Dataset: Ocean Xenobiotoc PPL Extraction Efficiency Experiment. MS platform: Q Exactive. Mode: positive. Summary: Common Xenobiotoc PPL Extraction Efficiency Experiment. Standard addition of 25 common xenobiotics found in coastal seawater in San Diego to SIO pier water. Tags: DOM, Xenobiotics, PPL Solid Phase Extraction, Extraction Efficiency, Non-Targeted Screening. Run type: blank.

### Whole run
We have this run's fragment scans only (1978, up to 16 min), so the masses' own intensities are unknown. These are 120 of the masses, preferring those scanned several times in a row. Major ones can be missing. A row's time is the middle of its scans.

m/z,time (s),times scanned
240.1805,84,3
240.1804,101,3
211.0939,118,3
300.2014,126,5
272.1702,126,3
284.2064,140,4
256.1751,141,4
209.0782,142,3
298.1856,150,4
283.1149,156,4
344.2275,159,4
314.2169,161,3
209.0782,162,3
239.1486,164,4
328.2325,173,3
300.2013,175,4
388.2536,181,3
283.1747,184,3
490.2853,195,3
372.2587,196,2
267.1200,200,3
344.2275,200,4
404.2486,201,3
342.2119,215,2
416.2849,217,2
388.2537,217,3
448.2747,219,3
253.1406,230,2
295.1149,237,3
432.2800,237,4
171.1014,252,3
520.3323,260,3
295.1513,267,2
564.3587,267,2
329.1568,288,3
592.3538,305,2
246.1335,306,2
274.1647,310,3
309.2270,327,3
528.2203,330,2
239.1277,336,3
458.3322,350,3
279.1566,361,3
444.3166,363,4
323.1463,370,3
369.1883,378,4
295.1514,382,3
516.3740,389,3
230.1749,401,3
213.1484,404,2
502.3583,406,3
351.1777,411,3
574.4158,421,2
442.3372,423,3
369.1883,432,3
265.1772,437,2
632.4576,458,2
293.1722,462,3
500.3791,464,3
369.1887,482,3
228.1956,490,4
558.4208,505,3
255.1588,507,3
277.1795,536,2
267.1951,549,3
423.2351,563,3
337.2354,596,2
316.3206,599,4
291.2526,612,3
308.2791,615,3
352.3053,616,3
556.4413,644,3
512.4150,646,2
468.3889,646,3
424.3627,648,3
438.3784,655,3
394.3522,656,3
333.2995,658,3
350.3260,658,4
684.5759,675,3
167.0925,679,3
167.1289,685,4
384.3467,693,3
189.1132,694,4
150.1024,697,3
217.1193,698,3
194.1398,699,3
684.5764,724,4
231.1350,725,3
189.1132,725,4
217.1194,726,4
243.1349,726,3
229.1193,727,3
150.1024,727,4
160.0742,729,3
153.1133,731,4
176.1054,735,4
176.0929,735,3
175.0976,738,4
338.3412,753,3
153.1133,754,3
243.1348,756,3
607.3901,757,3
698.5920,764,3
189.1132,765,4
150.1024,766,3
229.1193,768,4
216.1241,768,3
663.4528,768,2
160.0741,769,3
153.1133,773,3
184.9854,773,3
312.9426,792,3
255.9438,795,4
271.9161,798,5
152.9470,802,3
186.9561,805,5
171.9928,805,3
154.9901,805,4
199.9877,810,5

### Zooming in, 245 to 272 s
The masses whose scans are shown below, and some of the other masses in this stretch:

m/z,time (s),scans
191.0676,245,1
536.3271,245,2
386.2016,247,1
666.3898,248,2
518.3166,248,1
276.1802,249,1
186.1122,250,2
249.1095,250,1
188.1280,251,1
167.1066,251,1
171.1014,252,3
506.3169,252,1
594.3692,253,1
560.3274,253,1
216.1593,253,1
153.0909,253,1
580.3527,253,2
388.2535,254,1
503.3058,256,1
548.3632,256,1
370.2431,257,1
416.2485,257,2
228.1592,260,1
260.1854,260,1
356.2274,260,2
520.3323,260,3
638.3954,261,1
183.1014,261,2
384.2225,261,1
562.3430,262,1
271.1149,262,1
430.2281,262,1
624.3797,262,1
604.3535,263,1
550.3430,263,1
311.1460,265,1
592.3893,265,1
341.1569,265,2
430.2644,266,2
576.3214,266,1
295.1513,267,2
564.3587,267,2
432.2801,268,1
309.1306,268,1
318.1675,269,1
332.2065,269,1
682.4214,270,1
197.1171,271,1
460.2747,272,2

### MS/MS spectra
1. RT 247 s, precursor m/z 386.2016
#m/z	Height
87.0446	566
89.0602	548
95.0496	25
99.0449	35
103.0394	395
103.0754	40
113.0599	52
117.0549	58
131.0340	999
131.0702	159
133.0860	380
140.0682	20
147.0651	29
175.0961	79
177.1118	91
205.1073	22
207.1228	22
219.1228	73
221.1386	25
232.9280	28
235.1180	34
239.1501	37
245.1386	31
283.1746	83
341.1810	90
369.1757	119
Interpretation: C15H32NO10+; most likely C15H28O10 as [M+NH4]+. No structure assigned. Confidence 0.89.
Peak formulas, by exact mass: 87.0446 = C4H7O2+; 89.0602 = C4H9O2+; 103.0394 = C4H7O3+; 103.0754 = C5H11O2+; 113.0599 = C6H9O2+; 117.0549 = C5H9O3+; 131.0340 = C5H7O4+; 131.0702 = C6H11O3+; 133.0860 = C6H13O3+; 175.0961 = C8H15O4+; 177.1118 = C8H17O4+; 219.1228 = C10H19O5+; 341.1810 = C14H29O9+ (loss of CH3NO); 369.1757 = C15H29O10+ (loss of NH3)

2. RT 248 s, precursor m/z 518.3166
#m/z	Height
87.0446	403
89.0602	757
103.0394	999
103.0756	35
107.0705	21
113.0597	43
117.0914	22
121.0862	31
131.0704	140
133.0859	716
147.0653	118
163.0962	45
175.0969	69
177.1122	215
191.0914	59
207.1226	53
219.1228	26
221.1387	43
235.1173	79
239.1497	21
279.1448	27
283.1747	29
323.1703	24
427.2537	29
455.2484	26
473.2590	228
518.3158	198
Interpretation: C22H48NO12+; most likely C22H44O12 as [M+NH4]+. No structure assigned. Confidence 0.94. Class: Carboxylic acids and derivatives.
Peak formulas, by exact mass: 87.0446 = C4H7O2+; 89.0602 = C4H9O2+; 103.0394 = C4H7O3+; 113.0597 = C6H9O2+; 131.0704 = C6H11O3+; 133.0859 = C6H13O3+; 147.0653 = C6H11O4+; 163.0962 = C7H15O4+; 175.0969 = C8H15O4+; 177.1122 = C8H17O4+; 191.0914 = C8H15O5+; 207.1226 = C9H19O5+; 221.1387 = C10H21O5+; 235.1173 = C10H19O6+; 473.2590 = C20H41O12+ (loss of C2H7N); 518.3158 = C22H48NO12+ precursor
Structure candidates for C22H44O12 [M+NH4]+, most likely first: CCOC(=O)COCCOCCOCCOCCOCCOCCOCCOCCOCCO (in silico), p=20%; COC(=O)CCOCCOCCOCCOCCOCCOCCOCCOCCOCCO, p=3%; other, p=77%

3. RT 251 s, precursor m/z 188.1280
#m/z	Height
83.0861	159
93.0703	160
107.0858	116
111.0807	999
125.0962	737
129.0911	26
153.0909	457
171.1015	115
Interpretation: Ion formula C9H18NO3+; adduct and structure open. Confidence 1.00. Class: Lactones.
Peak formulas, by exact mass: 83.0861 = C6H11+; 93.0703 = C7H9+; 107.0858 = C8H11+; 111.0807 = C7H11O+ (loss of C2H7NO2); 125.0962 = C8H13O+ (loss of CH5NO2); 153.0909 = C9H13O2+ (loss of H2O + NH3); 171.1015 = C9H15O3+ (loss of NH3)

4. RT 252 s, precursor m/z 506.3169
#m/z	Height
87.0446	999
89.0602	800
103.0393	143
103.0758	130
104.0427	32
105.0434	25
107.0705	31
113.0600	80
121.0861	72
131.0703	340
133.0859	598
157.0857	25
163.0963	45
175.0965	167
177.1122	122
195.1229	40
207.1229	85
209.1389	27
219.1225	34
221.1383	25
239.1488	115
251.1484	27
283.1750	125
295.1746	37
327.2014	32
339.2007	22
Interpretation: Ion formula probably C21H48NO12+. Confidence 0.69.
Peak formulas, by exact mass: 87.0446 = C4H7O2+; 89.0602 = C4H9O2+; 103.0393 = C4H7O3+; 103.0758 = C5H11O2+; 113.0600 = C6H9O2+; 121.0861 = C5H13O3+; 131.0703 = C6H11O3+; 133.0859 = C6H13O3+; 163.0963 = C7H15O4+; 175.0965 = C8H15O4+; 177.1122 = C8H17O4+; 195.1229 = C8H19O5+; 207.1229 = C9H19O5+; 239.1488 = C10H23O6+; 283.1750 = C12H27O7+
Structure candidates for C21H44O12 [M+NH4]+, most likely first: OCCOCCOCC(COCCOCCO)(COCCOCCO)COCCOCCO, p=10%; COC(O)COCCOCCOCCOCCOCCOCCOCCOCCOCCO, p=5%; other, p=85%

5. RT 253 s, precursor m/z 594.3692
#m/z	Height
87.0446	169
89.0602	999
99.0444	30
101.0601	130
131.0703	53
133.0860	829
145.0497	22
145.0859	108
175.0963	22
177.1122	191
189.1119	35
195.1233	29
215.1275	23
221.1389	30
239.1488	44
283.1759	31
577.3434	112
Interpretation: Level 3: related to the [M+NH4]+ ion of dodecaethylene glycol, OCCOCCOCCOCCOCCOCCOCCOCCOCCOCCOCCOCCO, with +CH2O (+30.0106 Da). Formula C25H52O14, [M+NH4]+. The formula is firmer than the structure.
Peak formulas, by exact mass: 87.0446 = C4H7O2+; 89.0602 = C4H9O2+; 131.0703 = C6H11O3+; 133.0860 = C6H13O3+; 175.0963 = C8H15O4+; 177.1122 = C8H17O4+; 221.1389 = C10H21O5+; 577.3434 = C25H53O14+ (loss of NH3)

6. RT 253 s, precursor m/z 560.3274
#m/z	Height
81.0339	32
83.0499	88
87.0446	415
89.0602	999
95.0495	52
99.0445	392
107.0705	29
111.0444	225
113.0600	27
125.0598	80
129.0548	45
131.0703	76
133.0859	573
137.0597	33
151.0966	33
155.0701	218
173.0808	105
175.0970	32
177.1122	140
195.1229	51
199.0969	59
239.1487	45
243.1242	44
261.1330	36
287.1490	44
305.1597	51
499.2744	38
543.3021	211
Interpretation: C24H50NO13+; most likely C24H46O13 as [M+NH4]+. No structure assigned. Confidence 0.98.
Peak formulas, by exact mass: 83.0499 = C5H7O+; 87.0446 = C4H7O2+; 89.0602 = C4H9O2+; 95.0495 = C6H7O+; 99.0445 = C5H7O2+; 111.0444 = C6H7O2+; 125.0598 = C7H9O2+; 129.0548 = C6H9O3+; 131.0703 = C6H11O3+; 133.0859 = C6H13O3+; 155.0701 = C8H11O3+; 173.0808 = C8H13O4+; 177.1122 = C8H17O4+; 195.1229 = C8H19O5+; 199.0969 = C10H15O4+; 239.1487 = C10H23O6+; 243.1242 = C12H19O5+; 287.1490 = C14H23O6+; 305.1597 = C14H25O7+; 543.3021 = C24H47O13+ (loss of NH3)

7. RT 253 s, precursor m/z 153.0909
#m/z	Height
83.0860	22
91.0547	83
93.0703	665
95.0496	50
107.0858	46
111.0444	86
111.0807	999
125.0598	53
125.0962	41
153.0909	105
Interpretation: Ion formula C9H13O2+; adduct and structure open. Confidence 1.00.
Peak formulas, by exact mass: 91.0547 = C7H7+ (loss of C2H6O2); 93.0703 = C7H9+ (loss of C2H4O2); 95.0496 = C6H7O+ (loss of C3H6O); 107.0858 = C8H11+ (loss of CH2O2); 111.0444 = C6H7O2+ (loss of C3H6); 111.0807 = C7H11O+ (loss of C2H2O); 125.0598 = C7H9O2+ (loss of C2H4); 125.0962 = C8H13O+ (loss of CO); 153.0909 = C9H13O2+ precursor

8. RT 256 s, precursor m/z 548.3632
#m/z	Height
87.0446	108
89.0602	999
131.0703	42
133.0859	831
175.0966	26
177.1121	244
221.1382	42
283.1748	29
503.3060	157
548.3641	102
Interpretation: C24H54NO12+; most likely C24H50O12 as [M+NH4]+. No structure assigned. Confidence 0.95.
Peak formulas, by exact mass: 87.0446 = C4H7O2+; 89.0602 = C4H9O2+; 131.0703 = C6H11O3+; 133.0859 = C6H13O3+; 177.1121 = C8H17O4+; 221.1382 = C10H21O5+; 503.3060 = C22H47O12+ (loss of C2H7N); 548.3641 = C24H54NO12+ precursor
Structure candidates for C24H50O12 [M+NH4]+, most likely first: CCOCCOCCOCCOCCOCCOCCOCCOCCOCCOCCOCCO (in silico), p=13%; other, p=87%

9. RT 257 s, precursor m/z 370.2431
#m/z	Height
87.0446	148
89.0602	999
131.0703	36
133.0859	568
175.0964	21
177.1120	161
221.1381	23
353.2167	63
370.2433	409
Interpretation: C16H36NO8+; most likely C16H32O8 as [M+NH4]+. No structure assigned. Confidence 0.89.
Peak formulas, by exact mass: 87.0446 = C4H7O2+; 89.0602 = C4H9O2+; 133.0859 = C6H13O3+; 177.1120 = C8H17O4+; 353.2167 = C16H33O8+ (loss of NH3); 370.2433 = C16H36NO8+ precursor
Structure candidates, most likely first: 1,4,7,10,13,16,19,22-octaoxacyclotetracosane, C1COCCOCCOCCOCCOCCOCCOCCO1 as [M+NH4]+, p=35%; NCCOCCOCCOCCOCCOCCOCCOCCO as [M+H]+, p=4%; other, p=61%

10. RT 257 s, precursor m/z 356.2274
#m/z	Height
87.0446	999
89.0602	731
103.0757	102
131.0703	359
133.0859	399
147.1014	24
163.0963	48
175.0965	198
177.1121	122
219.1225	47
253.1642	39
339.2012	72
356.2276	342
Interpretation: C15H34NO8+; most likely C15H30O8 as [M+NH4]+. No structure assigned. Confidence 0.92.
Peak formulas, by exact mass: 87.0446 = C4H7O2+; 89.0602 = C4H9O2+; 103.0757 = C5H11O2+; 131.0703 = C6H11O3+; 133.0859 = C6H13O3+; 163.0963 = C7H15O4+; 175.0965 = C8H15O4+; 177.1121 = C8H17O4+; 339.2012 = C15H31O8+ (loss of NH3); 356.2276 = C15H34NO8+ precursor
Structure candidates for C15H30O8 [M+NH4]+, most likely first: COCCOCCOCCOCCOCCOCCC(=O)OC, p=40%; COCCOCCOCCOCCOCCOCCOCC=O, p=4%; other, p=56%

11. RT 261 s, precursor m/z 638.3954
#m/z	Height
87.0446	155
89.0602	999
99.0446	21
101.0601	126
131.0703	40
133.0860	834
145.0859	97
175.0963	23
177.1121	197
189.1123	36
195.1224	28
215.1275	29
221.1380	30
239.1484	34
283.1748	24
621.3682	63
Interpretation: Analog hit: HO-PEG13-OH | OCCOCCOCCOCCOCCOCCOCCOCCOCCOCCOCCOCCOCCO | [M+NH4]+ | delta +30.0106 | +CH2O. That gives C27H56O15 ([M+NH4]+). The link is tentative.
Peak formulas, by exact mass: 87.0446 = C4H7O2+; 89.0602 = C4H9O2+; 133.0860 = C6H13O3+; 177.1121 = C8H17O4+; 221.1380 = C10H21O5+

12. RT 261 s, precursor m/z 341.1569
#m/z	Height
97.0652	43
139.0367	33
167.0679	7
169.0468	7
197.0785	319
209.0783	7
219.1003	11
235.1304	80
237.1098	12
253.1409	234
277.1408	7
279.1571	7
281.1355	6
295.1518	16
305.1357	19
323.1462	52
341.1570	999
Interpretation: Ion formula probably C15H26NaO7+. Confidence 0.72.
Peak formulas, by exact mass: 97.0652 = C6H9O+; 139.0367 = C5H8NaO3+; 197.0785 = C8H14NaO4+; 235.1304 = C12H20NaO3+; 253.1409 = C12H22NaO4+ (loss of C3H4O3); 295.1518 = C14H24NaO5+ (loss of CH2O2); 323.1462 = C15H24NaO6+ (loss of H2O); 341.1570 = C15H26NaO7+ precursor

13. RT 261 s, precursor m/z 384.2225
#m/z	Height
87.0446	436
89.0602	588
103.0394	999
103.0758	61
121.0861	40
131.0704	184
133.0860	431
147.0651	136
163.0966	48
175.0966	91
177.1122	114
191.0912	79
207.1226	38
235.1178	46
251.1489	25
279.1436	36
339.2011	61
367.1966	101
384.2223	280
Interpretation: C16H34NO9+; most likely C16H30O9 as [M+NH4]+. No structure assigned. Confidence 0.93.
Peak formulas, by exact mass: 87.0446 = C4H7O2+; 89.0602 = C4H9O2+; 103.0394 = C4H7O3+; 103.0758 = C5H11O2+; 131.0704 = C6H11O3+; 133.0860 = C6H13O3+; 147.0651 = C6H11O4+; 163.0966 = C7H15O4+; 175.0966 = C8H15O4+; 177.1122 = C8H17O4+; 191.0912 = C8H15O5+; 235.1178 = C10H19O6+; 339.2011 = C15H31O8+ (loss of CH3NO); 367.1966 = C16H31O9+ (loss of NH3); 384.2223 = C16H34NO9+ precursor
Structure candidates for C16H30O9 [M+NH4]+, most likely first: O=C1COCCOCCOCCOCCOCCOCCOCCO1 (in silico), p=19%; other, p=81%

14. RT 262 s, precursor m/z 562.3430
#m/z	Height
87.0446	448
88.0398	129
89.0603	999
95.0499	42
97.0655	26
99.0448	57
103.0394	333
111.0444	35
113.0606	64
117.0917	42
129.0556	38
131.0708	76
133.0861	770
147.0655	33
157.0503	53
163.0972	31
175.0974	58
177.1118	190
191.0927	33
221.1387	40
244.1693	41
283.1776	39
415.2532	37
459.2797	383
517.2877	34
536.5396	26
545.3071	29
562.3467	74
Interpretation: C24H52NO13+; most likely C24H48O13 as [M+NH4]+. No structure assigned. Confidence 0.90.
Peak formulas, by exact mass: 87.0446 = C4H7O2+; 89.0603 = C4H9O2+; 95.0499 = C6H7O+; 99.0448 = C5H7O2+; 103.0394 = C4H7O3+; 113.0606 = C6H9O2+; 117.0917 = C6H13O2+; 131.0708 = C6H11O3+; 133.0861 = C6H13O3+; 157.0503 = C7H9O4+; 175.0974 = C8H15O4+; 177.1118 = C8H17O4+; 244.1693 = C16H22NO+; 459.2797 = C20H43O11+; 562.3467 = C24H52NO13+ precursor
Structure candidates for C24H48O13 [M+NH4]+, most likely first: COC(=O)CCOCCOCCOCCOCCOCCOCCOCCOCCOCCOCCO, p=22%; O=C(O)CCCOCCOCCOCCOCCOCCOCCOCCOCCOCCOCCO (in silico), p=4%; other, p=74%

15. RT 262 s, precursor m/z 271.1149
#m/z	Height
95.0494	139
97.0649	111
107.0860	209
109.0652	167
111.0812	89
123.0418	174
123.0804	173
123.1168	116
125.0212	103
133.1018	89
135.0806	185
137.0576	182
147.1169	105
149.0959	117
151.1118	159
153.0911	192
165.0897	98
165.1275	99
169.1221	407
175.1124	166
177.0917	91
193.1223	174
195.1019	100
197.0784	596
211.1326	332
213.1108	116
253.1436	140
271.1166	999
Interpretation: C11H20NaO6+; most likely C11H20O6 as [M+Na]+. No structure assigned. Confidence 0.94.
Peak formulas, by exact mass: 95.0494 = C6H7O+; 97.0649 = C6H9O+; 107.0860 = C8H11+; 109.0652 = C7H9O+; 111.0812 = C7H11O+; 123.0418 = C5H8NaO2+; 123.1168 = C9H15+; 125.0212 = C4H6NaO3+; 133.1018 = C10H13+; 135.0806 = C9H11O+; 137.0576 = C6H10NaO2+; 149.0959 = C10H13O+; 151.1118 = C10H15O+; 153.0911 = C9H13O2+; 165.0897 = C8H14NaO2+; 169.1221 = C10H17O2+; 177.0917 = C11H13O2+; 195.1019 = C11H15O3+; 197.0784 = C8H14NaO4+ (loss of C3H6O2); 213.1108 = C9H18NaO4+ (loss of C2H2O2); 271.1166 = C11H20NaO6+ precursor

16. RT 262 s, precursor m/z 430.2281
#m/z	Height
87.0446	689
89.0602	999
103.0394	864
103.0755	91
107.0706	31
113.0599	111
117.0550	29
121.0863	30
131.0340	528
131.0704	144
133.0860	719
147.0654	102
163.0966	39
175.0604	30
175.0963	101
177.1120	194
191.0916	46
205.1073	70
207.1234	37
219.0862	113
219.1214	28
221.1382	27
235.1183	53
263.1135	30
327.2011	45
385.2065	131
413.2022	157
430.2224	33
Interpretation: C17H36NO11+; most likely C17H32O11 as [M+NH4]+. No structure assigned. Confidence 0.98. Class: Carboxylic acids and derivatives.
Peak formulas, by exact mass: 87.0446 = C4H7O2+; 89.0602 = C4H9O2+; 103.0394 = C4H7O3+; 103.0755 = C5H11O2+; 113.0599 = C6H9O2+; 131.0340 = C5H7O4+; 131.0704 = C6H11O3+; 133.0860 = C6H13O3+; 147.0654 = C6H11O4+; 175.0963 = C8H15O4+; 177.1120 = C8H17O4+; 191.0916 = C8H15O5+; 205.1073 = C9H17O5+; 219.0862 = C9H15O6+; 235.1183 = C10H19O6+; 327.2011 = C14H31O8+; 385.2065 = C16H33O10+ (loss of CH3NO); 413.2022 = C17H33O11+ (loss of NH3)

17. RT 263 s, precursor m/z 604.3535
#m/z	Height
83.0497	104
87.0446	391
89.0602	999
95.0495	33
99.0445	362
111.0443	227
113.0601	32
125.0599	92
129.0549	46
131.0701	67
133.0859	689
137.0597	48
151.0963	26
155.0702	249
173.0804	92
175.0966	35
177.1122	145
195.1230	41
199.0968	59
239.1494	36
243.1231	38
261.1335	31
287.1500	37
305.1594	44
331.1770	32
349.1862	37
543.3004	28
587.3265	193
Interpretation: C26H54NO14+; most likely C26H50O14 as [M+NH4]+. No structure assigned. Confidence 0.97.
Peak formulas, by exact mass: 83.0497 = C5H7O+; 87.0446 = C4H7O2+; 89.0602 = C4H9O2+; 99.0445 = C5H7O2+; 111.0443 = C6H7O2+; 125.0599 = C7H9O2+; 129.0549 = C6H9O3+; 131.0701 = C6H11O3+; 133.0859 = C6H13O3+; 137.0597 = C8H9O2+; 155.0702 = C8H11O3+; 173.0804 = C8H13O4+; 177.1122 = C8H17O4+; 195.1230 = C8H19O5+; 199.0968 = C10H15O4+; 305.1594 = C14H25O7+

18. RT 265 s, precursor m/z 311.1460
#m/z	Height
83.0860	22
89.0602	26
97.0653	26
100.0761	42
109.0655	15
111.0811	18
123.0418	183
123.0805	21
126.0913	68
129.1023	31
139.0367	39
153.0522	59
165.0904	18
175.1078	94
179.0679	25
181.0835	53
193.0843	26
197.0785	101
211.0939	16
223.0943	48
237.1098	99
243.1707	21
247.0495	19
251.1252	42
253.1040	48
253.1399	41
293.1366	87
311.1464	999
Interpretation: Precursor loses H2O to 293.1366, C2H4O2 to 251.1252. Formula candidates: C12H19N6O4+ 0.81. The first would be C12H18N6O4 as [M+H]+. Assuming C12H19N6O4+: assigned ions: 293.1366 C12H17N6O3+, 251.1252 C10H15N6O2+, 237.1098 C9H13N6O2+, 223.0943 C8H11N6O2+, 211.0939 C7H11N6O2+, 197.0785 C6H9N6O2+, 193.0843 C7H9N6O+, 181.0835 C6H9N6O+, 179.0679 C6H7N6O+, 175.1078 C7H15N2O3+, 129.1023 C6H13N2O+, 126.0913 C7H12NO+, 111.0811 C7H11O+, 109.0655 C7H9O+, 100.0761 C5H10NO+, 97.0653 C6H9O+, 89.0602 C4H9O2+, 83.0860 C6H11+. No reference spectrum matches.

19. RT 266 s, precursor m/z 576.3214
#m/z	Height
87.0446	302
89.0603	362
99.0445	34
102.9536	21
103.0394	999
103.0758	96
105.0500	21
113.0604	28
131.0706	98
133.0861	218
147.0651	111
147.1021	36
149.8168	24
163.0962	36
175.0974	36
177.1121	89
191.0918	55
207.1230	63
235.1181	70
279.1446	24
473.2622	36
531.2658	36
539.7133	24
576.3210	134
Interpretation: C24H50NO14+; most likely C24H46O14 as [M+NH4]+. No structure assigned. Confidence 0.83. Class: Carboxylic acids and derivatives.
Peak formulas, by exact mass: 87.0446 = C4H7O2+; 89.0603 = C4H9O2+; 103.0394 = C4H7O3+; 103.0758 = C5H11O2+; 131.0706 = C6H11O3+; 133.0861 = C6H13O3+; 147.0651 = C6H11O4+; 177.1121 = C8H17O4+; 191.0918 = C8H15O5+; 207.1230 = C9H19O5+; 235.1181 = C10H19O6+; 576.3210 = C24H50NO14+ precursor
Structure candidates for C24H46O14 [M+NH4]+, most likely first: COC(=O)CCOCCOCCOCCOCCOCCOCCOCCOCCOCCOCC(=O)O, p=27%; O=CCOCCOCCOCCOCCOCCOCCOCCOCCOCCOCCOCC(=O)O, p=14%; CC(=O)OCCOCCOCCOCCOCCOCCOCCOCCOCCOCCOCC(=O)O, p=14%; COC(=O)COCCOCCOCCOCCOCCOCCOCCOCCOCCOCC(=O)OC, p=4%; other, p=41%

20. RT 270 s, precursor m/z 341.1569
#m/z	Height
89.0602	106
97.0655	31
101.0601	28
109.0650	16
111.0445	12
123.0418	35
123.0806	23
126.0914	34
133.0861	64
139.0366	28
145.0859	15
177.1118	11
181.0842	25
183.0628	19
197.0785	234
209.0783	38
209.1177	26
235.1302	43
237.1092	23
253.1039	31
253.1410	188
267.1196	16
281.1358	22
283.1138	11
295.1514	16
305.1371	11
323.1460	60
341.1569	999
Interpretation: C15H26NaO7+; most likely C15H26O7 as [M+Na]+. No structure assigned. Confidence 0.88.
Peak formulas, by exact mass: 89.0602 = C4H9O2+; 97.0655 = C6H9O+; 101.0601 = C5H9O2+; 109.0650 = C7H9O+; 111.0445 = C6H7O2+; 123.0418 = C5H8NaO2+; 133.0861 = C6H13O3+; 139.0366 = C5H8NaO3+; 145.0859 = C7H13O3+; 177.1118 = C8H17O4+; 181.0842 = C8H14NaO3+; 183.0628 = C7H12NaO4+; 197.0785 = C8H14NaO4+; 209.0783 = C9H14NaO4+; 209.1177 = C12H17O3+; 235.1302 = C12H20NaO3+; 253.1410 = C12H22NaO4+ (loss of C3H4O3); 281.1358 = C13H22NaO5+ (loss of C2H4O2); 295.1514 = C14H24NaO5+ (loss of CH2O2); 341.1569 = C15H26NaO7+ precursor

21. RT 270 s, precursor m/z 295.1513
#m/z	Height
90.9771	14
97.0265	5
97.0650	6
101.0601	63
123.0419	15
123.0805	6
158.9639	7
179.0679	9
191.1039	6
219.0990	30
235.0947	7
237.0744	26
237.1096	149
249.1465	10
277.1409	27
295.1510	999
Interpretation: Ion formula probably C14H24NaO5+. This scan alone may not settle the call. Confidence 0.70.
Peak formulas, by exact mass: 97.0650 = C6H9O+; 101.0601 = C5H9O2+; 123.0419 = C5H8NaO2+; 179.0679 = C8H12NaO3+; 219.0990 = C11H16NaO3+ (loss of C3H8O2); 235.0947 = C11H16NaO4+ (loss of C3H8O); 237.0744 = C10H14NaO5+ (loss of C4H10); 237.1096 = C11H18NaO4+ (loss of C3H6O); 249.1465 = C13H22NaO3+ (loss of CH2O2); 277.1409 = C14H22NaO4+ (loss of H2O); 295.1510 = C14H24NaO5+ precursor

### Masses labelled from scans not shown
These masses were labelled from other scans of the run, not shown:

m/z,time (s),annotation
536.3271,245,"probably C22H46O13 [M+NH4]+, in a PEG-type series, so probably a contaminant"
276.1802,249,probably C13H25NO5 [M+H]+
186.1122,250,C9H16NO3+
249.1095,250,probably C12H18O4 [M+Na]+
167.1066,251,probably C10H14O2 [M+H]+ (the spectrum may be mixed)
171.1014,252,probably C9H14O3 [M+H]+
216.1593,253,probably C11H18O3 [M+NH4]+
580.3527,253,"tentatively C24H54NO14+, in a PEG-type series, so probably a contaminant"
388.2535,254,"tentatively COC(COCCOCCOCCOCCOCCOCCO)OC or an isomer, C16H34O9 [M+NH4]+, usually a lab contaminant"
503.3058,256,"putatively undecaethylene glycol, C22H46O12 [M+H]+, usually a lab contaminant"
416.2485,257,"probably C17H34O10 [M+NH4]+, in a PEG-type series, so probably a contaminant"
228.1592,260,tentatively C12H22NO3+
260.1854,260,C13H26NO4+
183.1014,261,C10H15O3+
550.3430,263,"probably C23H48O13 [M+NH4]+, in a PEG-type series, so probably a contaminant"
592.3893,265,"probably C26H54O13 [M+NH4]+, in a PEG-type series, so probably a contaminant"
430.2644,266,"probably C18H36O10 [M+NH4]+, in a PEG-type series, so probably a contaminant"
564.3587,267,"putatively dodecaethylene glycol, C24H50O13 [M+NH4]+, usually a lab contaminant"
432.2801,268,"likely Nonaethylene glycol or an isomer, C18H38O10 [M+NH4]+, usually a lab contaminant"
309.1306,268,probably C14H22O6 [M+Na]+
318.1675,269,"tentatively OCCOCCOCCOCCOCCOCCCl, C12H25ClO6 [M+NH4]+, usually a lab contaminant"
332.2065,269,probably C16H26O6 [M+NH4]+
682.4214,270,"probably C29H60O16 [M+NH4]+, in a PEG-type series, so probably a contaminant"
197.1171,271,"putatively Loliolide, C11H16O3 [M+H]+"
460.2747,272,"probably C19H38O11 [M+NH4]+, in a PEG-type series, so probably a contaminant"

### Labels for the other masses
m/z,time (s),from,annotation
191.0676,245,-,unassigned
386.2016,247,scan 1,probably C15H28O10 [M+NH4]+
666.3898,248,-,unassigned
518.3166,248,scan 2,"probably C22H44O12 [M+NH4]+, in a PEG-type series, so probably a contaminant"
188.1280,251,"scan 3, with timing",probably [M+NH4]+ of the molecule that gives 171.1014 (C9H14O3)
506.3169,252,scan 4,"tentatively C21H48NO12+, in a PEG-type series, so probably a contaminant"
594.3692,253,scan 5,"probably C25H52O14 [M+NH4]+, in a PEG-type series, so probably a contaminant"
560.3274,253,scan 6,probably C24H46O13 [M+NH4]+
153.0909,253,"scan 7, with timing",probably [M+H-H2O]+ of the molecule that gives 171.1014 (C9H14O3)
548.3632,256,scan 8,"probably C24H50O12 [M+NH4]+, in a PEG-type series, so probably a contaminant"
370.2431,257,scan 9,"probably C16H32O8 [M+NH4]+, in a PEG-type series, so probably a contaminant"
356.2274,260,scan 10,"probably C15H30O8 [M+NH4]+, in a PEG-type series, so probably a contaminant"
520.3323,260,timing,"probably [M+NH4]+ of the molecule that gives 503.3058 (putatively undecaethylene glycol), usually a lab contaminant"
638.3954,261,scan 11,"probably C27H56O15 [M+NH4]+, in a PEG-type series, so probably a contaminant"
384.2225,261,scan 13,probably C16H30O9 [M+NH4]+
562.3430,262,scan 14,"probably C24H48O13 [M+NH4]+, in a PEG-type series, so probably a contaminant"
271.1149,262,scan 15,probably C11H20O6 [M+Na]+
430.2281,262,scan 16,probably C17H32O11 [M+NH4]+
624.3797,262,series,"probably an ethoxylated polymer, one of a series with steps of C2H4O"
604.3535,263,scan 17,probably C26H50O14 [M+NH4]+
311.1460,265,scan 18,unassigned
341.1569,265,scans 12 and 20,probably C15H26O7 [M+Na]+
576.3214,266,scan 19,probably C24H46O14 [M+NH4]+
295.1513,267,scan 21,tentatively C14H24NaO5+

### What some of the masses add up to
- At 252 s, 3 masses probably come from one molecule, C9H14O3: 171.1014 [M+H]+, 188.1280 [M+NH4]+ and 153.0909 [M+H-H2O]+.
- At 256 s, 2 masses probably come from one molecule, putatively undecaethylene glycol (C22H46O12), usually a lab contaminant: 503.3058 [M+H]+ and 520.3323 [M+NH4]+.